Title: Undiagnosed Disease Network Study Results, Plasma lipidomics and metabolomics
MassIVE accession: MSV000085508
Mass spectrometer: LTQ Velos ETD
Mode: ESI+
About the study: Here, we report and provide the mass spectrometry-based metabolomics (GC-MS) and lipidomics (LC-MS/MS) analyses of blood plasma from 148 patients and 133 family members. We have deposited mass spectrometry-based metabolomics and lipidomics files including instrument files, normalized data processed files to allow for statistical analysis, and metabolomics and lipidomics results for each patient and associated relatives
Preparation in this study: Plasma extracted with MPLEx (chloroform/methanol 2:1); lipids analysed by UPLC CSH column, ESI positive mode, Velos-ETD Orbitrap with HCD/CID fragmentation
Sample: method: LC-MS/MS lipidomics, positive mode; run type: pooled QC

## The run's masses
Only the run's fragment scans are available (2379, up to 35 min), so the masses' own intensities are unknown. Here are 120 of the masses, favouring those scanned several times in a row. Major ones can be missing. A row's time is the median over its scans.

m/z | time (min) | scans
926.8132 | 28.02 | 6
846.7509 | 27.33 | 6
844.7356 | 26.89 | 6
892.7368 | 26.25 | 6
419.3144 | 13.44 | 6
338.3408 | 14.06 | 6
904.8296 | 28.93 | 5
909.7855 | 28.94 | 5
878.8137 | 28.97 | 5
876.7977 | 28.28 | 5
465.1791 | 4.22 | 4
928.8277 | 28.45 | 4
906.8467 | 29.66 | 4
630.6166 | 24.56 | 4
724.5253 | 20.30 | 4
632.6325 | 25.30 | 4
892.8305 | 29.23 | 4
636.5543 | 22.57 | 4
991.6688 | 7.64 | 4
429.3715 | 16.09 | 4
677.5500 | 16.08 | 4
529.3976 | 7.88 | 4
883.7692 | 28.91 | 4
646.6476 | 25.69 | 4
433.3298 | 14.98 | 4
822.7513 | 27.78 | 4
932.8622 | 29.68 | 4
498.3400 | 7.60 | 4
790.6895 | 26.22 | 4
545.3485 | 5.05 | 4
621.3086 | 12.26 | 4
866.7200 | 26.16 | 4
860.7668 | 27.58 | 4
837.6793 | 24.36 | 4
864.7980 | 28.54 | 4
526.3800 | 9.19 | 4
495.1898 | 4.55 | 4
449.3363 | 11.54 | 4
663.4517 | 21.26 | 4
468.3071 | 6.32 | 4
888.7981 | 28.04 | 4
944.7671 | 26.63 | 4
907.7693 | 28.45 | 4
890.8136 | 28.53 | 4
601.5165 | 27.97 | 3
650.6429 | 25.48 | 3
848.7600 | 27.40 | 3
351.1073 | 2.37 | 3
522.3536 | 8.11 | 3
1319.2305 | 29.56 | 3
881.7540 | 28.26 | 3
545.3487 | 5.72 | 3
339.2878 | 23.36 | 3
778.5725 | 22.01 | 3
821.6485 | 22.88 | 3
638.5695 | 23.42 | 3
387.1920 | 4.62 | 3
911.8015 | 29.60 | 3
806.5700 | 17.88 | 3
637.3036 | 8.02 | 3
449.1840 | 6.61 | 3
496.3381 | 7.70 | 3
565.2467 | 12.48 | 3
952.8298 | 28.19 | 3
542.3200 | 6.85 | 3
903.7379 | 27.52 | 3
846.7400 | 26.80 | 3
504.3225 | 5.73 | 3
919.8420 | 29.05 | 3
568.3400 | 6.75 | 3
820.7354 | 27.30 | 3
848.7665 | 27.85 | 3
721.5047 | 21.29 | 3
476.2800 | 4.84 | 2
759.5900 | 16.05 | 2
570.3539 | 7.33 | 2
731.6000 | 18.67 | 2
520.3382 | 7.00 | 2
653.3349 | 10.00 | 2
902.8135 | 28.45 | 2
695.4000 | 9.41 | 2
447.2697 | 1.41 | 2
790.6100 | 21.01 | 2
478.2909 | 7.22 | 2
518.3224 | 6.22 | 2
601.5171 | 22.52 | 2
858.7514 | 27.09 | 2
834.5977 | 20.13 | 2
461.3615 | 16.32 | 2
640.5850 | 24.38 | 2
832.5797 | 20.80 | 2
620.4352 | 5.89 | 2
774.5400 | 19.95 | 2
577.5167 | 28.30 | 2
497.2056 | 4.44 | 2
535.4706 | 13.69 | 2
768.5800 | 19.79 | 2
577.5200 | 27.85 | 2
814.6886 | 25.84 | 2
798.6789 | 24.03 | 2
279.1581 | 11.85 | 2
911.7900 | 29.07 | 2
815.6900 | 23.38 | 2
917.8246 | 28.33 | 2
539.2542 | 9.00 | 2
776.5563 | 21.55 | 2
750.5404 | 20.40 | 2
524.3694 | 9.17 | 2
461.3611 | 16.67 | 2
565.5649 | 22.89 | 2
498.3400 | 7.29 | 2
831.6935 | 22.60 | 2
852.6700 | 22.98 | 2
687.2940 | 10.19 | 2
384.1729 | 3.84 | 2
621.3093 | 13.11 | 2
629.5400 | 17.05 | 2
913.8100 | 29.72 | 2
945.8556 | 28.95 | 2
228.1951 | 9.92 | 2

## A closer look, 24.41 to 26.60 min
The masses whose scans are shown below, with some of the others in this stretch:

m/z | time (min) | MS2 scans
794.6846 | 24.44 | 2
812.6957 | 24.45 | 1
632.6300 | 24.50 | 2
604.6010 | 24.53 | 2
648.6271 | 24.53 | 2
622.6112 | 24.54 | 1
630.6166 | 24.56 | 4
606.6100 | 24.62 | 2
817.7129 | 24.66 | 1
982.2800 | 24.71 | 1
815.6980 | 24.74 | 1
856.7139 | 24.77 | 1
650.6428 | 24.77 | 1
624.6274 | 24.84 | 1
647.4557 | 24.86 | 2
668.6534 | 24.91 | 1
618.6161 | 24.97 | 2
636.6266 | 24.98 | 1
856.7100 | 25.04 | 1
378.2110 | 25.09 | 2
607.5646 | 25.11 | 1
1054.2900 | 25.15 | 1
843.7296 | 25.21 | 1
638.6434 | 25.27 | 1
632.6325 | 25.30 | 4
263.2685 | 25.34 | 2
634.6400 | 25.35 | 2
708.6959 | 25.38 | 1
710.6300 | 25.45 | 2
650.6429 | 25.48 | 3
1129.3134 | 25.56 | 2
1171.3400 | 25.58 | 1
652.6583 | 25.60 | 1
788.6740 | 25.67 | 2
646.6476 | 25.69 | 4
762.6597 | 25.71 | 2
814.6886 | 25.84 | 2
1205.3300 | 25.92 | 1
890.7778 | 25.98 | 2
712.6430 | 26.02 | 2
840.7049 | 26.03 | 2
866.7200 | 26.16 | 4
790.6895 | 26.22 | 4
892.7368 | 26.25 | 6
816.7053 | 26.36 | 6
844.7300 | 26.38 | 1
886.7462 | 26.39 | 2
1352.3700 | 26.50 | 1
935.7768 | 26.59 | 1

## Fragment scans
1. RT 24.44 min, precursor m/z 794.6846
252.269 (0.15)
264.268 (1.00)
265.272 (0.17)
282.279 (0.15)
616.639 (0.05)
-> C48H92NO7+; most likely C48H93NO8 as [M+H-H2O]+. No structure assigned. (p = 0.99). Class: Sphingolipids.
Assigned peaks:
- m/z 252.269 C17H34N+
- m/z 264.268 C18H34N+
- m/z 282.279 C18H36NO+
- m/z 616.639 C42H82NO+ loss of C6H10O6

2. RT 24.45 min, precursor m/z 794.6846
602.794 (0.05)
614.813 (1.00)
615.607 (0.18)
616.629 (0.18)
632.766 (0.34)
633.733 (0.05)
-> Best ion formula, uncertain: C48H92NO7+. Much of the strong signal is not assigned to this ion.

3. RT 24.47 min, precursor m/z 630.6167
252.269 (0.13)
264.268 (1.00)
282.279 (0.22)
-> The fragments point to ceramide: Cer 18:1;O2/24:1, C42H81NO3, [M+H-H2O]+.
Assigned peaks:
- m/z 252.269 C17H34N+
- m/z 264.268 C18H34N+
- m/z 282.279 C18H36NO+

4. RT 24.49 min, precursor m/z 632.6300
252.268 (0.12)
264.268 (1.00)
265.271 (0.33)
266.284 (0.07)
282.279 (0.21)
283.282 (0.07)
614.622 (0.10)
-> ceramide; Cer 18:1;O2/24:0; C42H83NO3; [M+H-H2O]+. Double-bond positions are not determined.
Assigned peaks:
- m/z 252.268 C17H34N+
- m/z 264.268 C18H34N+
- m/z 266.284 C18H36N+
- m/z 282.279 C18H36NO+
- m/z 614.622 C42H80NO+ loss of H2O

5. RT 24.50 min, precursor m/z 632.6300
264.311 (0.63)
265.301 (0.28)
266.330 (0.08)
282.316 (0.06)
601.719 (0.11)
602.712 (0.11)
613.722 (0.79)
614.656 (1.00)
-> Likely inorganic or metal-containing ion. A better scan would help confirm this. (p = 0.78)

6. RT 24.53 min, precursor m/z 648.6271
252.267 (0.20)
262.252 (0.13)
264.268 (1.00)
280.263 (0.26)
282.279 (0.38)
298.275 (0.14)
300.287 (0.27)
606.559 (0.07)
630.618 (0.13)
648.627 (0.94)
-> Elutes with scan 3, and the two masses fit one molecule, C42H81NO3, as [M+H-H2O]+ there and [M+H]+ here. The fragments point to ceramide: Cer 18:1;O2/24:1, C42H81NO3, [M+H]+. Double-bond positions are not determined.
Assigned peaks:
- m/z 252.267 C17H34N+
- m/z 262.252 C18H32N+
- m/z 264.268 C18H34N+
- m/z 280.263 C18H34NO+
- m/z 282.279 C18H36NO+
- m/z 630.618 C42H80NO2+ loss of H2O
- m/z 648.627 C42H82NO3+ (precursor)

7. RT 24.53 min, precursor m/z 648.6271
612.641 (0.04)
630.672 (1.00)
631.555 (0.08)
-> Comes out with scan 3, and the two masses fit one molecule, C42H81NO3, as [M+H-H2O]+ there and [M+H]+ here. The ion is then C42H82NO3+.

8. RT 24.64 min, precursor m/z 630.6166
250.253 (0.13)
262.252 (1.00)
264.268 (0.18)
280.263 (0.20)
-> The ion is C42H80NO2+. (p = 1.00). Class: Fatty Acyls.
Assigned peaks:
- m/z 250.253 C17H32N+
- m/z 262.252 C18H32N+
- m/z 264.268 C18H34N+
- m/z 280.263 C18H34NO+

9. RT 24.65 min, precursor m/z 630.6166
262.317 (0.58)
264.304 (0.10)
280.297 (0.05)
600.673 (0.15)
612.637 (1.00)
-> Best ion formula, uncertain: C42H80NO2+. Another ion of the same compound would help confirm this. Much of the strong signal is not assigned to this ion.

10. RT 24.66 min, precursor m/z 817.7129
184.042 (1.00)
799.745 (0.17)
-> The ion is C47H98N2O6P+. A better scan would help confirm this.

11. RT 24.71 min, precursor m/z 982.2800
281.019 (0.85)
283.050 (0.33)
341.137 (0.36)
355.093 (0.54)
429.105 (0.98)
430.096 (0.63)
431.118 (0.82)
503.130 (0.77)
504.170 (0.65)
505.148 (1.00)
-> Best ion formula, uncertain: C43H52NO25+. A better scan would help confirm this. (p = 0.75).
Assigned peaks:
- m/z 341.137 C20H21O5+
- m/z 429.105 C21H19NO9+•
- m/z 430.096 C17H20NO12+
- m/z 431.118 C18H23O12+
- m/z 504.170 C21H30NO13+
- m/z 505.148 C28H25O9+

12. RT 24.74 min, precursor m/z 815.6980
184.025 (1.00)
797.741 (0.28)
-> The ion is C47H96N2O6P+. A better scan would help confirm this. (p = 0.96)

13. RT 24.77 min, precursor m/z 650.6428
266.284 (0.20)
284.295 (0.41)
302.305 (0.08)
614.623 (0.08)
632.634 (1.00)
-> Tentatively the lipid Cer 42:1;O2 (C42H83NO3, [M+H]+). (p = 0.67).
Assigned peaks:
- m/z 266.284 C18H36N+
- m/z 284.295 C18H38NO+
- m/z 302.305 C18H40NO2+
- m/z 614.623 C42H80NO+ loss of 2 H2O
- m/z 632.634 C42H82NO2+ loss of H2O

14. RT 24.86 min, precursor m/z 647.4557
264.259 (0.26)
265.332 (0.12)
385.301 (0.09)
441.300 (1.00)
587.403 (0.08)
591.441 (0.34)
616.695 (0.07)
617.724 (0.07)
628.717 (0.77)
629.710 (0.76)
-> Best ion formula, uncertain: C42H64O3P+. A better scan would help confirm this.

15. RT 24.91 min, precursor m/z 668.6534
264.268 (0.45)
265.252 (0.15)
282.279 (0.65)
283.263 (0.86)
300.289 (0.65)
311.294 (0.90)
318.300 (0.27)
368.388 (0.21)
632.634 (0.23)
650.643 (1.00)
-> Likely the lipid Cer 42:0;O3 (C42H85NO4, [M+H]+). (p = 0.75).
Assigned peaks:
- m/z 264.268 C18H34N+
- m/z 265.252 C18H33O+
- m/z 282.279 C18H36NO+
- m/z 283.263 C18H35O2+
- m/z 300.289 C18H38NO2+
- m/z 311.294 C20H39O2+
- m/z 318.300 C18H40NO3+
- m/z 368.388 C24H50NO+
- m/z 632.634 C42H82NO2+ loss of 2 H2O
- m/z 650.643 C42H84NO3+ loss of H2O

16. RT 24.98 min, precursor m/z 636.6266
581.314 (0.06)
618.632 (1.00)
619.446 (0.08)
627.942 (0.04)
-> The ion is C41H82NO3+. A better scan would help confirm this. Much of the strong signal is not assigned to this ion.

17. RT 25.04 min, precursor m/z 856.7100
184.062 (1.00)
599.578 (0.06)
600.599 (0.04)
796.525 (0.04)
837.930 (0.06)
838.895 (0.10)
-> Best ion formula, uncertain: C50H99NO7P+. A better scan would help confirm this.

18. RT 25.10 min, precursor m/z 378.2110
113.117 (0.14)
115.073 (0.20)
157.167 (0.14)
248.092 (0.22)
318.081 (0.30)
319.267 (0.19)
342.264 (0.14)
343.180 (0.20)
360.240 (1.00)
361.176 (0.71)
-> Best ion formula, uncertain: C17H32NO8+. A better scan would help confirm this.

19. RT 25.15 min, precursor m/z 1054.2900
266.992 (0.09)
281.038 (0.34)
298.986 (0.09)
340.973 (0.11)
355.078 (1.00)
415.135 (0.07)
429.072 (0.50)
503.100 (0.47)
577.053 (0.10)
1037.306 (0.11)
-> Likely siloxane background ion. A better scan would help confirm this. (p = 0.93)

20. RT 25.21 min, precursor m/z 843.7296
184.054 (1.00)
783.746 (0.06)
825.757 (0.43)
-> Best ion formula, uncertain: C49H100N2O6P+. A better scan would help confirm this.

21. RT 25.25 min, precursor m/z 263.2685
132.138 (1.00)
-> Best ion formula, uncertain: C14H35N2O2+. (p = 0.74).
Assigned peaks:
- m/z 132.138 C7H18NO+ loss of C7H17NO

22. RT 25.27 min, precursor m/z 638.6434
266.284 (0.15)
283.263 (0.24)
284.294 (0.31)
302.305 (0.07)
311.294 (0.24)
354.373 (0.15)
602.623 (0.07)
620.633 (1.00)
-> Likely the lipid Cer 41:0;O2 (C41H83NO3, [M+H]+). (p = 0.80).
Assigned peaks:
- m/z 266.284 C18H36N+
- m/z 283.263 C18H35O2+
- m/z 284.294 C18H38NO+
- m/z 302.305 C18H40NO2+
- m/z 311.294 C20H39O2+
- m/z 354.373 C23H48NO+
- m/z 602.623 C41H80NO+ loss of 2 H2O
- m/z 620.633 C41H82NO2+ loss of H2O

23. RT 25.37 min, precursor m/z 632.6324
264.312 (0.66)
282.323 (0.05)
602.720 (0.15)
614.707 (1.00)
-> Best ion formula, uncertain: C42H82NO2+. A better scan would help confirm this. Much of the strong signal is not assigned to this ion.

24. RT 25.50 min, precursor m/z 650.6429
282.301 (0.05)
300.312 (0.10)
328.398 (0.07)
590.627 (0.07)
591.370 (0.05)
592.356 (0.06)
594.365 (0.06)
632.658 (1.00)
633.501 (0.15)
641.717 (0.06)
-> Best ion formula, uncertain: C42H84NO3+. A better scan would help confirm this.

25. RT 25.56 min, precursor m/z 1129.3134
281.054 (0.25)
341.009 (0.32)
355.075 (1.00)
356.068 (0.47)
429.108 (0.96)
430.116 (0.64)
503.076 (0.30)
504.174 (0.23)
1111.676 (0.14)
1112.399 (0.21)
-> Likely siloxane background ion. A better scan would help confirm this. (p = 0.93)

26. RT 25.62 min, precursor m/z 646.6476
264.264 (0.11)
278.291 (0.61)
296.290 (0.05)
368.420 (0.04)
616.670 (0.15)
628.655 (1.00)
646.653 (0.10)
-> Likely inorganic or metal-containing ion. (p = 0.80)

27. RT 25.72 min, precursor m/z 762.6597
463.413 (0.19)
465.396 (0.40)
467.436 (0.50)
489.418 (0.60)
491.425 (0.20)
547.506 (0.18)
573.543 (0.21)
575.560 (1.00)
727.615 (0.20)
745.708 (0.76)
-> Best ion formula, uncertain: C47H88NO6+. A better scan would help confirm this.

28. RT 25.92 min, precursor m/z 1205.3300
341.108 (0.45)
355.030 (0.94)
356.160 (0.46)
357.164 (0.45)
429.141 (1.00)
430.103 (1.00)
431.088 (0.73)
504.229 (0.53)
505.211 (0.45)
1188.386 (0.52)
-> Likely siloxane background ion. A better scan would help confirm this. (p = 0.93)

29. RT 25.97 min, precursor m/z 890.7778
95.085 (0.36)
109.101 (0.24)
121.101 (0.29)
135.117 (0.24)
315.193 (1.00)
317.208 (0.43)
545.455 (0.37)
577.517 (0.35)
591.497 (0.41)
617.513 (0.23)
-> The ion is C55H104NO7+. (p = 0.92). Class: Glycerolipids.
Assigned peaks:
- m/z 95.085 C7H11+
- m/z 109.101 C8H13+
- m/z 121.101 C9H13+
- m/z 135.117 C10H15+
- m/z 545.455 C35H61O4+
- m/z 577.517 C37H69O4+
- m/z 591.497 C37H67O5+
- m/z 617.513 C39H69O5+

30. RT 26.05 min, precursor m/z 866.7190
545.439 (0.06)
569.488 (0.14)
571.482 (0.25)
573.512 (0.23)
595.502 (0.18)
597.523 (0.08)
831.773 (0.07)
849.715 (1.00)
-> Best ion formula, uncertain: C55H96NO6+.

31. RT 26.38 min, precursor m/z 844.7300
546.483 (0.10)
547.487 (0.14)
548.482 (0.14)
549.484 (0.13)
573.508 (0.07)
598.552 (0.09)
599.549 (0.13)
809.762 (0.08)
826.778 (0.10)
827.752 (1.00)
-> Best ion formula, uncertain: C53H96NO6+. The selected precursor is its M+2 isotope peak.

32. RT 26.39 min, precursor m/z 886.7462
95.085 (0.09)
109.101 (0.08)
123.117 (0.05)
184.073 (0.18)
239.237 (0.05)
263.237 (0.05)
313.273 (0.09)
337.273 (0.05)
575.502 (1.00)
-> C55H100NO7+; most likely C55H96O7 as [M+NH4]+. No structure assigned. (p = 0.89). Class: Glycerolipids.
Assigned peaks:
- m/z 95.085 C7H11+
- m/z 109.101 C8H13+
- m/z 123.117 C9H15+
- m/z 239.237 C16H31O+
- m/z 263.237 C18H31O+
- m/z 313.273 C19H37O3+
- m/z 337.273 C21H37O3+
- m/z 575.502 C37H67O4+

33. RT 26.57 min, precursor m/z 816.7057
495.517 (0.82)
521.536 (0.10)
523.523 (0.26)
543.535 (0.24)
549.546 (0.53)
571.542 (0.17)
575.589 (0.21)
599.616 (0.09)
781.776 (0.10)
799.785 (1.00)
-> Best ion formula, uncertain: C51H94NO6+. A better scan would help confirm this.

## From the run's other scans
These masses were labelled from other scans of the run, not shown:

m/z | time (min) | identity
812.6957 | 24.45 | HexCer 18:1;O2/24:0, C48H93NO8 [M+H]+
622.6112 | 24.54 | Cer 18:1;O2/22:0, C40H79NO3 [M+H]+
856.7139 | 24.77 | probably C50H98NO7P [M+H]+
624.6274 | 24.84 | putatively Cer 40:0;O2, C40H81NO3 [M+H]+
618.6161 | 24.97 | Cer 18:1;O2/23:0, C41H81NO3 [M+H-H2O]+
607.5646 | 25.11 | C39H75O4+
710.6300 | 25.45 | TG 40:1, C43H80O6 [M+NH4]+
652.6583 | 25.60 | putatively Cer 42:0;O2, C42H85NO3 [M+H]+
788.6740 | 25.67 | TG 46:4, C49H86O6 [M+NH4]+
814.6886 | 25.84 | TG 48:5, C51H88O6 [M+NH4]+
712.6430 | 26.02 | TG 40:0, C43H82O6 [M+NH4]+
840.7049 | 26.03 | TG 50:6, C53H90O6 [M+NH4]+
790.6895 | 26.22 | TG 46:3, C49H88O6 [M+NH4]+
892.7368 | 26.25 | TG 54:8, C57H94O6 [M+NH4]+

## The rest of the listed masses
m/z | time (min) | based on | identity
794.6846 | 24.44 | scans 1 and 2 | probably C48H93NO8 [M+H-H2O]+
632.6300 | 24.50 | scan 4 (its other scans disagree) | Cer 18:1;O2/24:0, C42H83NO3 [M+H-H2O]+
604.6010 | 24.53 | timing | probably [M+H-H2O]+ of the molecule that gives 622.6112 (Cer 18:1;O2/22:0)
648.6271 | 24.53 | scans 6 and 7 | Cer 18:1;O2/24:1, C42H81NO3 [M+H]+
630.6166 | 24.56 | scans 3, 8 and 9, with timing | probably [M+H-H2O]+ of the molecule that gives 648.6271 (Cer 18:1;O2/24:1)
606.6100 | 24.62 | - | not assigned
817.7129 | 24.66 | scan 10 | probably C47H98N2O6P+
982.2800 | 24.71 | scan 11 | tentatively C43H52NO25+
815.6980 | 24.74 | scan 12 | probably C47H96N2O6P+
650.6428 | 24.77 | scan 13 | tentatively Cer 42:1;O2, C42H83NO3 [M+H]+
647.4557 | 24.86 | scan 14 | tentatively C42H64O3P+
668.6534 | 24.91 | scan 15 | likely Cer 42:0;O3, C42H85NO4 [M+H]+
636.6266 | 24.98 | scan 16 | probably C41H82NO3+ (the spectrum may be mixed)
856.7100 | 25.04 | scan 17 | tentatively C50H99NO7P+
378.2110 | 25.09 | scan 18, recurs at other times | tentatively C17H32NO8+ (perhaps background, or a peak's tail)
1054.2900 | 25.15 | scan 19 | probably a siloxane background ion
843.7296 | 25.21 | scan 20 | tentatively C49H100N2O6P+
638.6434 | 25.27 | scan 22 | likely Cer 41:0;O2, C41H83NO3 [M+H]+
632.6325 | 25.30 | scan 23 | tentatively C42H82NO2+ (the spectrum may be mixed)
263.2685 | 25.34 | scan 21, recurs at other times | tentatively C14H35N2O2+ (perhaps background, or a peak's tail)
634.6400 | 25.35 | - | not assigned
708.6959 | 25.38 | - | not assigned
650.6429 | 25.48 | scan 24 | tentatively C42H84NO3+
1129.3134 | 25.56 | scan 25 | probably a siloxane background ion
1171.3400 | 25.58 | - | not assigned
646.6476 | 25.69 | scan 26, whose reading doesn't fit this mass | not assigned
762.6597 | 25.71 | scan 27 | tentatively C47H88NO6+
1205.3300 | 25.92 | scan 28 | probably a siloxane background ion
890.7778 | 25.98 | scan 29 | C55H104NO7+
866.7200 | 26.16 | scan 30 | tentatively C55H96NO6+
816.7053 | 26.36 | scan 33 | tentatively C51H94NO6+
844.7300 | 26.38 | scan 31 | perhaps an isotope peak of C53H96NO6+
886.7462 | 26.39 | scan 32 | probably C55H96O7 [M+NH4]+
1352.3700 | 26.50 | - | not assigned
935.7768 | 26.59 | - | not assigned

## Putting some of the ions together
- At 24.53 min, 2 masses probably come from one molecule, Cer 18:1;O2/24:1 (C42H81NO3): 648.6271 [M+H]+ and 630.6166 [M+H-H2O]+.
- At 24.54 min, 2 masses probably come from one molecule, Cer 18:1;O2/22:0 (C40H79NO3): 622.6112 [M+H]+ and 604.6010 [M+H-H2O]+.